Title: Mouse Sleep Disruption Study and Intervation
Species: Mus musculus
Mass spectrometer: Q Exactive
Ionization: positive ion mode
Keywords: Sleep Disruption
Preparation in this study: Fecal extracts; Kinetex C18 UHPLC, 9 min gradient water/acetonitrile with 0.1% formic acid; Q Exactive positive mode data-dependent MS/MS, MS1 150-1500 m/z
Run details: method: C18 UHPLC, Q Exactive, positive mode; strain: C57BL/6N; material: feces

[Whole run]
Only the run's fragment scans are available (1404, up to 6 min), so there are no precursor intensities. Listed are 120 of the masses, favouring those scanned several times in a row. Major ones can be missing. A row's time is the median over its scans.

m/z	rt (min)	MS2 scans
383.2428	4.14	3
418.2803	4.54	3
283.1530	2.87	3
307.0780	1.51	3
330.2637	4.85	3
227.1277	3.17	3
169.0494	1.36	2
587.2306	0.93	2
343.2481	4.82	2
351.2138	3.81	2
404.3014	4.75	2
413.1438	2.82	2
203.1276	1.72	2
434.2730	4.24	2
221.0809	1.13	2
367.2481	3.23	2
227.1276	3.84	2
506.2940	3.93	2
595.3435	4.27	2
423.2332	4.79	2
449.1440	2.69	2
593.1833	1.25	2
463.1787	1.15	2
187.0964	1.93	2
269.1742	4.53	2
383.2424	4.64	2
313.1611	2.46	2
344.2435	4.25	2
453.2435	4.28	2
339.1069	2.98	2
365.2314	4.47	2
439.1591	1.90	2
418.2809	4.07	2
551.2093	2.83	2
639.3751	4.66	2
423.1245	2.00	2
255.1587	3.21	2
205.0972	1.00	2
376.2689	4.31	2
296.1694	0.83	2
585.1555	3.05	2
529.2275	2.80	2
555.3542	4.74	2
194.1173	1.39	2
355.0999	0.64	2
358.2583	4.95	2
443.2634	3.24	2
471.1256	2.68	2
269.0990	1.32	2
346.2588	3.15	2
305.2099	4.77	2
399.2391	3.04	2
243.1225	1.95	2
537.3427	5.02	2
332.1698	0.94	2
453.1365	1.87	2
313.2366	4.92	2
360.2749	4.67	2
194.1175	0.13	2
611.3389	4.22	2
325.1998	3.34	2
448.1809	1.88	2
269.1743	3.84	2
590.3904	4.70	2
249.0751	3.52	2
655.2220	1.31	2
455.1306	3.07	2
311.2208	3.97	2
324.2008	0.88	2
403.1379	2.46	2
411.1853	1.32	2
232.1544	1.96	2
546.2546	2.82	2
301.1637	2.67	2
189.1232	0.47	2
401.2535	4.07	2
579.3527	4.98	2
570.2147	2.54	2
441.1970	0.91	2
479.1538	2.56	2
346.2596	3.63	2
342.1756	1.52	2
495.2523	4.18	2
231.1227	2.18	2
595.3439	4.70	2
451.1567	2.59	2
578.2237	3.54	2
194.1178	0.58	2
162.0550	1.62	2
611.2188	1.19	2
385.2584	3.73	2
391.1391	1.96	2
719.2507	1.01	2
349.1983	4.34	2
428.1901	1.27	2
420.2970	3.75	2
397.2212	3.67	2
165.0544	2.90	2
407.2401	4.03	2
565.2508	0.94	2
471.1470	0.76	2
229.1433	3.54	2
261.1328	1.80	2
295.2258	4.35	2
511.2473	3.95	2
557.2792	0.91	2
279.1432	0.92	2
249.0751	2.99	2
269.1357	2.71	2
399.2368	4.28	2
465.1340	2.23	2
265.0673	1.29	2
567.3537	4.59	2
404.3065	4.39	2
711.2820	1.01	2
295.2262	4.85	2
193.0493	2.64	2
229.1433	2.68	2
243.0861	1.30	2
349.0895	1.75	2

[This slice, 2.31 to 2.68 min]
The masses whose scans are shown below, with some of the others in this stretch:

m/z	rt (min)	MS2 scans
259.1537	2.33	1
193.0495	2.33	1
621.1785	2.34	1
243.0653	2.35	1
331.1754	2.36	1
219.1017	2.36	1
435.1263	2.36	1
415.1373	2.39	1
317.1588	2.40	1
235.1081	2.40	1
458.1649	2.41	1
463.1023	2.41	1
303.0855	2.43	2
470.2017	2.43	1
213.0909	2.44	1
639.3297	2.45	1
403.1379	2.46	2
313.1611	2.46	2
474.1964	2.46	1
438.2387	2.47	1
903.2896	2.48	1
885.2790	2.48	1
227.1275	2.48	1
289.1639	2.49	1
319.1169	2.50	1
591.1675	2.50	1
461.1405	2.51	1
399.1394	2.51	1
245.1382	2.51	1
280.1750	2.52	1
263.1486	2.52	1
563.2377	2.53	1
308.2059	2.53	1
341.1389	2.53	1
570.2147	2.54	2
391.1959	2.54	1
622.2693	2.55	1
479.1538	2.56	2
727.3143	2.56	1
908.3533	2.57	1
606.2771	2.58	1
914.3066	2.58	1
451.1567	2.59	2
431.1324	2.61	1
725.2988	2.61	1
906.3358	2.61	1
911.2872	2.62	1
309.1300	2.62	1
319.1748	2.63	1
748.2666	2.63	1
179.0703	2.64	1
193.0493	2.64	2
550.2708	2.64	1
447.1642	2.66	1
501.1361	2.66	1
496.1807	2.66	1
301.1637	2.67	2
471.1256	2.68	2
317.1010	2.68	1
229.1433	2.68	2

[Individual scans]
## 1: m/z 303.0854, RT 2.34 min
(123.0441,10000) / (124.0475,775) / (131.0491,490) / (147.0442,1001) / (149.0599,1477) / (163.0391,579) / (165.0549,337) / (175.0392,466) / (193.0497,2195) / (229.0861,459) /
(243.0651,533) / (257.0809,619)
Likely formula C16H14O6 ([M+H]+, ion C16H15O6+). (p = 0.89).
Peak formulas, by exact mass:
  257.0809 = C15H13O4+ (CH2O2 lost)
  243.0651 = C14H11O4+ (C2H4O2 lost)
  229.0861 = C14H13O3+ (C2H2O3 lost)
  193.0497 = C10H9O4+
  175.0392 = C10H7O3+
  163.0391 = C9H7O3+
  149.0599 = C9H9O2+
  147.0442 = C9H7O2+
  131.0491 = C9H7O+
  123.0441 = C7H7O2+

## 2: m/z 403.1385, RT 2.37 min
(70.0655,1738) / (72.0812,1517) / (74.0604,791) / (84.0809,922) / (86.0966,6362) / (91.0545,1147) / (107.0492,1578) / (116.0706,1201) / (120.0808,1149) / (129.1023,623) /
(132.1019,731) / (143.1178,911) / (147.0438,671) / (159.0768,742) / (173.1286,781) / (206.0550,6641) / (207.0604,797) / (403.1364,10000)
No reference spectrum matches. No formula scored well. Small ions: 120.0808 C8H10N+, 116.0706 C5H10NO2+, 107.0492 C7H7O+, 91.0545 C7H7+, 86.0966 C5H12N+, 84.0809 C5H10N+, 74.0604 C3H8NO+, 72.0812 C4H10N+, 70.0655 C4H8N+. Commonly read as 120.0808 (phenylalanine immonium), 91.0545 (benzyl or tropylium), 86.0966 (leucine or isoleucine immonium), though other structures fit.

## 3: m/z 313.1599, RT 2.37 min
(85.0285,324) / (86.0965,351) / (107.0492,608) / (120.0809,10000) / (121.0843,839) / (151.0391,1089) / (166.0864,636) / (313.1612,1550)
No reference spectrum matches. Ranked ion formulas (unconfirmed): C11H25N2O8+, score 0.11. Small ions: 120.0809 C8H10N+, 107.0492 C7H7O+. Commonly read as 120.0809 (phenylalanine immonium), though other structures fit.

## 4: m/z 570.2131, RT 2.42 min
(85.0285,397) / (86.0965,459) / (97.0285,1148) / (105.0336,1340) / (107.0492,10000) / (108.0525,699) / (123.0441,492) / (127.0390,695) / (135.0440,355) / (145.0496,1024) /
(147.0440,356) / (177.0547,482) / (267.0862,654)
Likely formula C26H32O13 ([M+NH4]+, ion C26H36NO13+). (p = 0.96). Likely class: Organooxygen compounds.
Peak formulas, by exact mass:
  267.0862 = C13H15O6+
  177.0547 = C10H9O3+
  145.0496 = C6H9O4+
  127.0390 = C6H7O3+
  123.0441 = C7H7O2+
  107.0492 = C7H7O+
  105.0336 = C7H5O+
  97.0285 = C5H5O2+

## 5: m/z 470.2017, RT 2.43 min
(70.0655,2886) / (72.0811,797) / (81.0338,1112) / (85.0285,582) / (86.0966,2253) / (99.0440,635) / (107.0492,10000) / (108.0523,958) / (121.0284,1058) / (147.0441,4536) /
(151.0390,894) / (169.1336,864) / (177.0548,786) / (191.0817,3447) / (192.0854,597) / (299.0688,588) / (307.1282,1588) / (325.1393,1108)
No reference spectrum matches. No formula scored well. Small ions: 107.0492 C7H7O+, 86.0966 C5H12N+, 85.0285 C4H5O2+, 81.0338 C5H5O+, 72.0811 C4H10N+, 70.0655 C4H8N+. Commonly read as 86.0966 (leucine or isoleucine immonium), 70.0655 (proline immonium), though other structures fit.

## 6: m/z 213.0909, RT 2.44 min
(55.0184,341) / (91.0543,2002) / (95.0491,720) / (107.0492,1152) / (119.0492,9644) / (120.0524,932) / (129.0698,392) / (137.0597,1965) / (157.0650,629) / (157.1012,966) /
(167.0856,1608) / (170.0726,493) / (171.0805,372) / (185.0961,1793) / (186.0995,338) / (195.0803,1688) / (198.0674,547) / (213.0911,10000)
The ion is C14H13O2+. (p = 1.00).
Peak formulas, by exact mass:
  213.0911 = C14H13O2+ precursor
  195.0803 = C14H11O+ (H2O lost)
  185.0961 = C13H13O+ (CO lost)
  167.0856 = C13H11+ (CH2O2 lost)
  157.1012 = C12H13+ (C2O2 lost)
  157.0650 = C11H9O+ (C3H4O lost)
  137.0597 = C8H9O2+ (C6H4 lost)
  129.0698 = C10H9+ (C4H4O2 lost)
  119.0492 = C8H7O+ (C6H6O lost)
  107.0492 = C7H7O+
  95.0491 = C6H7O+
  91.0543 = C7H7+

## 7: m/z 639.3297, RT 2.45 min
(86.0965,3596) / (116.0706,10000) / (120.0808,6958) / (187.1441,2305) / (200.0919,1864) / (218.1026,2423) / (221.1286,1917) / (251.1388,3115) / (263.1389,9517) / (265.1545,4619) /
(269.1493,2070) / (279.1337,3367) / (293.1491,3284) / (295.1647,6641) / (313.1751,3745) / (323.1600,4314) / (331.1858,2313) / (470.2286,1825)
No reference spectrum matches. No formula scored well. Small ions: 120.0808 C8H10N+, 116.0706 C5H10NO2+, 86.0965 C5H12N+. Commonly read as 120.0808 (phenylalanine immonium), 86.0965 (leucine or isoleucine immonium), though other structures fit.

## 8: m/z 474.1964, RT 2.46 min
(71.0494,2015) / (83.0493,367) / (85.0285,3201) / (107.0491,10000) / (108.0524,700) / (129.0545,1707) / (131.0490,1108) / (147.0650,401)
Likely formula C21H28O11 ([M+NH4]+, ion C21H32NO11+). (p = 0.96). Likely class: Cinnamic acids and derivatives.
Peak formulas, by exact mass:
  147.0650 = C6H11O4+
  131.0490 = C9H7O+
  129.0545 = C6H9O3+
  107.0491 = C7H7O+
  85.0285 = C4H5O2+
  71.0494 = C4H7O+

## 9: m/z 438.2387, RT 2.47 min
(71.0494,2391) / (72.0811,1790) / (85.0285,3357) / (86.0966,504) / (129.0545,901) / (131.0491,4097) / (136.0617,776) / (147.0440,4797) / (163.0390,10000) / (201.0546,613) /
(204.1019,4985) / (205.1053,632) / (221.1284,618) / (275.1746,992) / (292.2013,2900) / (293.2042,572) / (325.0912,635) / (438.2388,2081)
[M+H]+ of C25H31N3O4; probably Dicoumaroyl Spermidine, O=C(C=Cc1ccc(O)cc1)NCCCCNCCCNC(=O)C=Cc1ccc(O)cc1 or a near isomer. (p = 0.82).
Structure candidates for C25H31N3O4 [M+H]+, most likely first:
  Dicoumaroyl Spermidine, O=C(C=Cc1ccc(O)cc1)NCCCCNCCCNC(=O)C=Cc1ccc(O)cc1 (48%)
  O=C1CC(c2ccc(O)cc2)NCCCN(C(=O)C=Cc2ccc(O)cc2)CCCCN1 (14%)
  NCCCCNCCCN(C(=O)C=Cc1ccc(O)cc1)C(=O)C=Cc1ccc(O)cc1 (3%)
  something else (35%)
Peak formulas, by exact mass:
  438.2388 = C25H32N3O4+ precursor
  292.2013 = C16H26N3O2+
  275.1746 = C16H23N2O2+
  221.1284 = C12H17N2O2+
  204.1019 = C12H14NO2+
  201.0546 = C12H9O3+
  163.0390 = C9H7O3+
  147.0440 = C9H7O2+
  131.0491 = C9H7O+
  129.0545 = C6H9O3+
  86.0966 = C5H12N+
  85.0285 = C4H5O2+
  72.0811 = C4H10N+
  71.0494 = C4H7O+

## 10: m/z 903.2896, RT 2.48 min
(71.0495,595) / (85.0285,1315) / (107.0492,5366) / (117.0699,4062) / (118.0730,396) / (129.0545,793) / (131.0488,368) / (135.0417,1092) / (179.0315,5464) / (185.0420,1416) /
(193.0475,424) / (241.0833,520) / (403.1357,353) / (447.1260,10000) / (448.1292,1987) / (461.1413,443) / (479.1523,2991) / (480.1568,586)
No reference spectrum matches. No formula scored well. Small ions: 117.0699 C9H9+, 85.0285 C4H5O2+, 71.0495 C4H7O+.

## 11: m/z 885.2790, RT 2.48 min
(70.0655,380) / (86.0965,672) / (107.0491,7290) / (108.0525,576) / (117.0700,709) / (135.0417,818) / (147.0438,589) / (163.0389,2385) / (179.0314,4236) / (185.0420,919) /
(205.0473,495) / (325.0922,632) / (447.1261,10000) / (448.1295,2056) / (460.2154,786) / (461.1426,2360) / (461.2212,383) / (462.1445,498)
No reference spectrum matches. No formula scored well. Small ions: 117.0700 C9H9+, 86.0965 C5H12N+.

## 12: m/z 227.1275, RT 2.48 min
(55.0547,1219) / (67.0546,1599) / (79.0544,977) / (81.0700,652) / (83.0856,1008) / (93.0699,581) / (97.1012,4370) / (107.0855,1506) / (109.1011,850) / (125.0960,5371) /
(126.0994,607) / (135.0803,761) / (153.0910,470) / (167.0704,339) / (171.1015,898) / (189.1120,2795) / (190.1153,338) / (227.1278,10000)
The ion is C12H19O4+. (p = 1.00).
Peak formulas, by exact mass:
  227.1278 = C12H19O4+ precursor
  189.1120 = C9H17O4+ (C3H2 lost)
  171.1015 = C9H15O3+ (C3H4O lost)
  167.0704 = C9H11O3+ (C3H8O lost)
  153.0910 = C9H13O2+ (C3H6O2 lost)
  135.0803 = C9H11O+ (C3H8O3 lost)
  125.0960 = C8H13O+
  109.1011 = C8H13+
  107.0855 = C8H11+
  97.1012 = C7H13+
  93.0699 = C7H9+
  83.0856 = C6H11+
  81.0700 = C6H9+
  79.0544 = C6H7+
  67.0546 = C5H7+
  55.0547 = C4H7+

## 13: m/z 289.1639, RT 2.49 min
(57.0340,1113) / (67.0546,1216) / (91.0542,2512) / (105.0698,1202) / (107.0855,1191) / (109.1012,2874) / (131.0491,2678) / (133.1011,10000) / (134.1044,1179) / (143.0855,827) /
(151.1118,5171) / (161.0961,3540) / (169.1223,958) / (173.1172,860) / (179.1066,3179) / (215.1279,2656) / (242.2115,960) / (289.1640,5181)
A weak lead: MG 11:2;O2, C14H24O6, [M+H]+. (p = 0.55).
Peak formulas, by exact mass:
  289.1640 = C14H25O6+ precursor
  215.1279 = C11H19O4+ (C3H6O2 lost)
  179.1066 = C11H15O2+
  173.1172 = C9H17O3+
  169.1223 = C10H17O2+
  161.0961 = C11H13O+
  151.1118 = C10H15O+
  143.0855 = C11H11+
  133.1011 = C10H13+
  131.0491 = C9H7O+
  109.1012 = C8H13+
  107.0855 = C8H11+
  105.0698 = C8H9+
  91.0542 = C7H7+
  67.0546 = C5H7+
  57.0340 = C3H5O+

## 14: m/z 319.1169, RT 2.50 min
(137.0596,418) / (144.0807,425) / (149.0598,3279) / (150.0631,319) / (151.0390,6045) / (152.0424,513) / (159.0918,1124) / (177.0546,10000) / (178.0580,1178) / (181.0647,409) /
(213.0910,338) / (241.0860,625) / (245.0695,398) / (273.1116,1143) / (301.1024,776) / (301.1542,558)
Likely formula C17H18O6 ([M+H]+, ion C17H19O6+). (p = 0.97).
Structure candidates for C17H18O6 [M+H]+, most likely first:
  COc1cc(C(=O)C(CO)c2ccc(O)c(OC)c2)ccc1O (31%)
  Erone, COc1cc(C(=O)C(CO)Oc2ccccc2OC)ccc1O (18%)
  COc1ccc(C(=O)C(O)Cc2ccc(O)c(OC)c2)c(O)c1 (7%)
  COc1ccc(O)c(C(=O)C(CO)c2ccc(OC)c(O)c2)c1 (4%)
  something else (40%)
Peak formulas, by exact mass:
  273.1116 = C16H17O4+ (CH2O2 lost)
  241.0860 = C15H13O3+ (C2H6O3 lost)
  181.0647 = C13H9O+
  177.0546 = C10H9O3+
  151.0390 = C8H7O3+
  149.0598 = C9H9O2+
  137.0596 = C8H9O2+

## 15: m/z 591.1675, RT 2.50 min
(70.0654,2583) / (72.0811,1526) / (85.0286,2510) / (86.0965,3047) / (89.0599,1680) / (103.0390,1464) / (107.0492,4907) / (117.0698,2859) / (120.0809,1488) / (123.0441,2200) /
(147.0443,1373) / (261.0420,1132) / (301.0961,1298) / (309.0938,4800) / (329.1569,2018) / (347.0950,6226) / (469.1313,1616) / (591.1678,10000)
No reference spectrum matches. Ranked ion formulas (unconfirmed): C23H31N2O16+, score 0.09. Small ions: 123.0441 C7H7O2+, 120.0809 C8H10N+, 117.0698 C9H9+, 103.0390 C4H7O3+, 89.0599 C4H9O2+, 86.0965 C5H12N+, 85.0286 C4H5O2+, 72.0811 C4H10N+, 70.0654 C4H8N+. Commonly read as 120.0809 (phenylalanine immonium), 89.0599 (polyethylene glycol unit), 86.0965 (leucine or isoleucine immonium), though other structures fit.

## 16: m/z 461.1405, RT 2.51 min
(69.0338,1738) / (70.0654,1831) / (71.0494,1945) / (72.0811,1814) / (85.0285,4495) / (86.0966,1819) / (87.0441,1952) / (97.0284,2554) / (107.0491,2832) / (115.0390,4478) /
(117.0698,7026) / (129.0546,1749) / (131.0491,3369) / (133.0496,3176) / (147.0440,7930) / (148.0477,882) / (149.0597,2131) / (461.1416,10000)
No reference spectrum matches. Ranked ion formulas (unconfirmed): C18H25N2O12+, score 0.39. Small ions: 117.0698 C9H9+, 115.0390 C5H7O3+, 87.0441 C4H7O2+, 86.0966 C5H12N+, 85.0285 C4H5O2+, 72.0811 C4H10N+, 71.0494 C4H7O+, 70.0654 C4H8N+, 69.0338 C4H5O+. Commonly read as 86.0966 (leucine or isoleucine immonium), 70.0654 (proline immonium), though other structures fit.

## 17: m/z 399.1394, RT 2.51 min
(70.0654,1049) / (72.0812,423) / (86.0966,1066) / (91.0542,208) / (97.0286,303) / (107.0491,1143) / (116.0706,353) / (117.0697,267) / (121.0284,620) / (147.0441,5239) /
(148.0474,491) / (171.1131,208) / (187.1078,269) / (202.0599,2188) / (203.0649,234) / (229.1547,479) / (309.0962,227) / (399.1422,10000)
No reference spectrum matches. No formula scored well. Small ions: 117.0697 C9H9+, 116.0706 C5H10NO2+, 97.0286 C5H5O2+, 86.0966 C5H12N+, 72.0812 C4H10N+, 70.0654 C4H8N+. Commonly read as 86.0966 (leucine or isoleucine immonium), 70.0654 (proline immonium), though other structures fit.

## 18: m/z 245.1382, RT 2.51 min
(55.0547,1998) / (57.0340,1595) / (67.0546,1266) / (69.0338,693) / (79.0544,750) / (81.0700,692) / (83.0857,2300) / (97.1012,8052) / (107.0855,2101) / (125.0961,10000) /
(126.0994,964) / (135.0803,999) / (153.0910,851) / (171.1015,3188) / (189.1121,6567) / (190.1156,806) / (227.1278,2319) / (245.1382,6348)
The ion is C12H21O5+. (p = 1.00).
Peak formulas, by exact mass:
  245.1382 = C12H21O5+ precursor
  227.1278 = C12H19O4+ (H2O lost)
  189.1121 = C9H17O4+ (C3H4O lost)
  171.1015 = C9H15O3+ (C3H6O2 lost)
  153.0910 = C9H13O2+ (C3H8O3 lost)
  135.0803 = C9H11O+
  125.0961 = C8H13O+
  107.0855 = C8H11+
  97.1012 = C7H13+
  83.0857 = C6H11+
  81.0700 = C6H9+
  79.0544 = C6H7+
  69.0338 = C4H5O+
  67.0546 = C5H7+
  57.0340 = C3H5O+
  55.0547 = C4H7+

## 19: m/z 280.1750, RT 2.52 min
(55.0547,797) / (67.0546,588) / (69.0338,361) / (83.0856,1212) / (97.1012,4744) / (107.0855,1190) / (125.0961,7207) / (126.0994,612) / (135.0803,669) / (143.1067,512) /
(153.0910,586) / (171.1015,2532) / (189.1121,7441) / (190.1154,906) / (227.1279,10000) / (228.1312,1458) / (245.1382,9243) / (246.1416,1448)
Likely formula C12H22O6 ([M+NH4]+, ion C12H26NO6+). (p = 1.00).
Peak formulas, by exact mass:
  245.1382 = C12H21O5+ (H2O + NH3 lost)
  227.1279 = C12H19O4+ (2 H2O + NH3 lost)
  189.1121 = C9H17O4+ (C3H9NO2 lost)
  171.1015 = C9H15O3+
  153.0910 = C9H13O2+
  143.1067 = C8H15O2+
  135.0803 = C9H11O+
  125.0961 = C8H13O+
  107.0855 = C8H11+
  97.1012 = C7H13+
  83.0856 = C6H11+
  67.0546 = C5H7+
  55.0547 = C4H7+

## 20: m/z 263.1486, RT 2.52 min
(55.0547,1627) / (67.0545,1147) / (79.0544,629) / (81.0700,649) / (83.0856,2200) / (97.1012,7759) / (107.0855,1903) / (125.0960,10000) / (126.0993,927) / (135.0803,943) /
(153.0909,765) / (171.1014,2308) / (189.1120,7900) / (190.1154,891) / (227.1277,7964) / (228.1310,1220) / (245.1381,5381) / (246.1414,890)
Elutes with scan 19, and the two masses fit one molecule, C12H22O6, as [M+NH4]+ there and [M+H]+ here. Level 3: C12H22O6 | [M+H]+ | MG 9:1;O2 or isomer. Class: monoacylglycerol.
Peak formulas, by exact mass:
  245.1381 = C12H21O5+ (H2O lost)
  227.1277 = C12H19O4+ (2 H2O lost)
  189.1120 = C9H17O4+ (C3H6O2 lost)
  171.1014 = C9H15O3+ (C3H8O3 lost)
  153.0909 = C9H13O2+
  135.0803 = C9H11O+
  125.0960 = C8H13O+
  107.0855 = C8H11+
  97.1012 = C7H13+
  83.0856 = C6H11+
  81.0700 = C6H9+
  79.0544 = C6H7+
  67.0545 = C5H7+
  55.0547 = C4H7+

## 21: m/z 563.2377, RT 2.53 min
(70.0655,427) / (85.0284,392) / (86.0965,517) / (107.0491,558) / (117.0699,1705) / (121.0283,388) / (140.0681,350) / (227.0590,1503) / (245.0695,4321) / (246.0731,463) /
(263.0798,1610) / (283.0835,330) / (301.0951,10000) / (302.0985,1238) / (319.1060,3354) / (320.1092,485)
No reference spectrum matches. No formula scored well. Small ions: 117.0699 C9H9+, 86.0965 C5H12N+.

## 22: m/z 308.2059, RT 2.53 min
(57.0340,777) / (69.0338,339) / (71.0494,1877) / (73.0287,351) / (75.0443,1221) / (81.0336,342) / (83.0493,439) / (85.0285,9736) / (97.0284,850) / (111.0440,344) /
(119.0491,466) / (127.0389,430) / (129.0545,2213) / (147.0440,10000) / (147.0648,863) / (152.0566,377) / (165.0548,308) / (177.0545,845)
Likely formula C14H26O6 ([M+NH4]+, ion C14H30NO6+). (p = 0.90).
Structure candidates for C14H26O6 [M+NH4]+, most likely first:
  2-(hydroxymethyl)-6-oct-7-enoxyoxane-3,4,5-triol, C=CCCCCCCOC1OC(CO)C(O)C(O)C1O (7%)
  1-Octen-3-yl glucoside, C=CC(CCCCC)OC1OC(CO)C(O)C(O)C1O (5%)
  CCCCCCCC(=O)OC1OC(C)C(O)C(O)C1O (in silico) (4%)
  something else (84%)
Peak formulas, by exact mass:
  147.0648 = C6H11O4+
  147.0440 = C9H7O2+
  129.0545 = C6H9O3+
  127.0389 = C6H7O3+
  119.0491 = C8H7O+
  97.0284 = C5H5O2+
  85.0285 = C4H5O2+
  83.0493 = C5H7O+
  75.0443 = C3H7O2+
  71.0494 = C4H7O+
  57.0340 = C3H5O+

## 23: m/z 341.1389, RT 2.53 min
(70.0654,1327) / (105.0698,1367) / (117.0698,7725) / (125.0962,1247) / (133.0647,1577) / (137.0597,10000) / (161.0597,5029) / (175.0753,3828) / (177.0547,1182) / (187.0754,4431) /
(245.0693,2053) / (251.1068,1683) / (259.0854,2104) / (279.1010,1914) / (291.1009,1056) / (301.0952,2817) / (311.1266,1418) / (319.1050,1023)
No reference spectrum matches. No formula scored well. Small ions: 125.0962 C8H13O+, 117.0698 C9H9+, 105.0698 C8H9+, 70.0654 C4H8N+.

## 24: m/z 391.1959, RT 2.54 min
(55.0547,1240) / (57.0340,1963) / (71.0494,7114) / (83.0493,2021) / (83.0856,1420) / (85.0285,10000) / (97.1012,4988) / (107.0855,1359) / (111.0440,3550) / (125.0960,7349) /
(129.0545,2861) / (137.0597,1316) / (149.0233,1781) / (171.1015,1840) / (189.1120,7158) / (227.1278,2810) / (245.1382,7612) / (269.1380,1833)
Ion formula probably C18H31O9+. (p = 0.79).
Peak formulas, by exact mass:
  269.1380 = C14H21O5+
  245.1382 = C12H21O5+
  227.1278 = C12H19O4+
  189.1120 = C9H17O4+
  171.1015 = C9H15O3+
  149.0233 = C8H5O3+
  137.0597 = C8H9O2+
  129.0545 = C6H9O3+
  125.0960 = C8H13O+
  111.0440 = C6H7O2+
  107.0855 = C8H11+
  97.1012 = C7H13+
  85.0285 = C4H5O2+
  83.0856 = C6H11+
  83.0493 = C5H7O+
  71.0494 = C4H7O+
  57.0340 = C3H5O+
  55.0547 = C4H7+

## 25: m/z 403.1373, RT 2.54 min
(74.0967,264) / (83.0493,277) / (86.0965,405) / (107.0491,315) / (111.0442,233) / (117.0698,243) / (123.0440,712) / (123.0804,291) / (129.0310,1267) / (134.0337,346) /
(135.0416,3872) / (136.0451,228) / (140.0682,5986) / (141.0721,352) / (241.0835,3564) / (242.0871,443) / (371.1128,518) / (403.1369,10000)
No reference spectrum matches. No formula scored well. Precursor loses C6H10O5 to 241.0835. Small ions: 86.0965 C5H12N+.

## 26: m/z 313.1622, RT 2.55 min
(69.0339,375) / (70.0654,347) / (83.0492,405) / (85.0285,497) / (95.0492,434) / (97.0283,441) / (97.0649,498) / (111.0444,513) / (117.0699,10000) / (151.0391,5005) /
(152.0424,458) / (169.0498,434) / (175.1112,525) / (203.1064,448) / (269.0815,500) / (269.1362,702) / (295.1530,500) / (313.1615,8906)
Appears at about the same time as scan 22, and together they fit one molecule, C14H26O6, as [M+NH4]+ there and [M+Na]+ here. So this ion is probably C14H26NaO6+.
Peak formulas, by exact mass:
  313.1615 = C14H26NaO6+ precursor
  295.1530 = C14H24NaO5+ (H2O lost)
  269.1362 = C12H22NaO5+ (C2H4O lost)
  203.1064 = C13H15O2+
  175.1112 = C12H15O+
  169.0498 = C8H9O4+
  151.0391 = C8H7O3+
  117.0699 = C9H9+
  111.0444 = C6H7O2+
  97.0649 = C6H9O+
  97.0283 = C5H5O2+
  95.0492 = C6H7O+
  85.0285 = C4H5O2+
  83.0492 = C5H7O+

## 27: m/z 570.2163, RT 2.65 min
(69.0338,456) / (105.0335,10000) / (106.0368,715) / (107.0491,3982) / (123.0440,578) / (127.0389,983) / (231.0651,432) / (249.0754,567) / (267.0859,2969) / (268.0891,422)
Likely formula C26H32O13 ([M+NH4]+, ion C26H36NO13+). (p = 0.99). Likely class: Organooxygen compounds.
Peak formulas, by exact mass:
  267.0859 = C13H15O6+
  249.0754 = C13H13O5+
  231.0651 = C13H11O4+
  127.0389 = C6H7O3+
  123.0440 = C7H7O2+
  107.0491 = C7H7O+
  105.0335 = C7H5O+
  69.0338 = C4H5O+

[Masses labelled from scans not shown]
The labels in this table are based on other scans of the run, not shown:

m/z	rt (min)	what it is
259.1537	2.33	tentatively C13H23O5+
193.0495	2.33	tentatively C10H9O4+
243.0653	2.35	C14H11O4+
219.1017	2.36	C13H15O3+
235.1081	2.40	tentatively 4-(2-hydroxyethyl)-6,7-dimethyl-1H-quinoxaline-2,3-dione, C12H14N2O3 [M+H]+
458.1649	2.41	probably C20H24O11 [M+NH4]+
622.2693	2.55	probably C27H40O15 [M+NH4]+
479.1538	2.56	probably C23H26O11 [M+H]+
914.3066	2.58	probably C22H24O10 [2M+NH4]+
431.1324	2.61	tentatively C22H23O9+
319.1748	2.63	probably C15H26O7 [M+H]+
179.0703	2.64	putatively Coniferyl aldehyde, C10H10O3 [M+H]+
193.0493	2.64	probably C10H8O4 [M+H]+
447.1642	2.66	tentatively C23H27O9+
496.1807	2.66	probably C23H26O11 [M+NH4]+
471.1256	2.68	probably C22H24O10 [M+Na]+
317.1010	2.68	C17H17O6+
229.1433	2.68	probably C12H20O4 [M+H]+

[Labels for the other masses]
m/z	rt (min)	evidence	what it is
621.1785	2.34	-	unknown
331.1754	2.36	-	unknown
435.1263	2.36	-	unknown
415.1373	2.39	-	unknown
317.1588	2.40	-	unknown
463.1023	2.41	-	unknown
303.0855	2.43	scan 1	probably C16H14O6 [M+H]+
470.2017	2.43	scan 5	unknown
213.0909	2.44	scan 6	C14H13O2+
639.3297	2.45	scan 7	unknown
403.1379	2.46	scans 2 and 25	unknown
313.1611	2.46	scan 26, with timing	probably [M+Na]+ of the molecule that gives 308.2059 (C14H26O6)
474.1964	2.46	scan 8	probably C21H28O11 [M+NH4]+
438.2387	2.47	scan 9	likely Dicoumaroyl Spermidine or an isomer, C25H31N3O4 [M+H]+
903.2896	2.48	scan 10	unknown
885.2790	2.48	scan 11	unknown
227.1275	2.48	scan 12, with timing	probably [M+H-2H2O]+ of the molecule that gives 263.1486 (tentatively MG 9:1;O2 or an isomer)
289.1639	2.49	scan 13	tentatively MG 11:2;O2, C14H24O6 [M+H]+
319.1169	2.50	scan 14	probably C17H18O6 [M+H]+
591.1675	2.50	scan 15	unknown
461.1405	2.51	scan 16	unknown
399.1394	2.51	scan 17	unknown
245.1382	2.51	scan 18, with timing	probably [M+H-H2O]+ of the molecule that gives 263.1486 (tentatively MG 9:1;O2 or an isomer)
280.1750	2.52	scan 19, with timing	probably [M+NH4]+ of the molecule that gives 263.1486 (tentatively MG 9:1;O2 or an isomer)
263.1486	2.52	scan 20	tentatively MG 9:1;O2 or an isomer, C12H22O6 [M+H]+
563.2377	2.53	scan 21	unknown
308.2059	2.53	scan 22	probably C14H26O6 [M+NH4]+
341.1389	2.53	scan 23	unknown
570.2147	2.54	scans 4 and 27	probably C26H32O13 [M+NH4]+
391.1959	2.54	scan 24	tentatively C18H31O9+
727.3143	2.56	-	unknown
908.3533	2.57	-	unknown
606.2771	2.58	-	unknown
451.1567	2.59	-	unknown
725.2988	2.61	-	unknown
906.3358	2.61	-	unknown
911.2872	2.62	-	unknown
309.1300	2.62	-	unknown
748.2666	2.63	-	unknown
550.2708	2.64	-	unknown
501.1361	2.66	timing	probably [M+Na]+ of the molecule that gives 496.1807 (C23H26O11)
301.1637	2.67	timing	probably [M+H-H2O]+ of the molecule that gives 319.1748 (C15H26O7)

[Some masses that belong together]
- At 2.52 min, 4 masses probably come from one molecule, tentatively MG 9:1;O2 or an isomer (C12H22O6): 263.1486 [M+H]+, 280.1750 [M+NH4]+, 245.1382 [M+H-H2O]+ and 227.1275 [M+H-2H2O]+.
- At 2.53 min, 2 masses probably come from one molecule, C14H26O6: 308.2059 [M+NH4]+ and 313.1611 [M+Na]+.
- At 2.63 min, 2 masses probably come from one molecule, C15H26O7: 319.1748 [M+H]+ and 301.1637 [M+H-H2O]+.
- At 2.66 min, 2 masses probably come from one molecule, C23H26O11: 496.1807 [M+NH4]+ and 501.1361 [M+Na]+.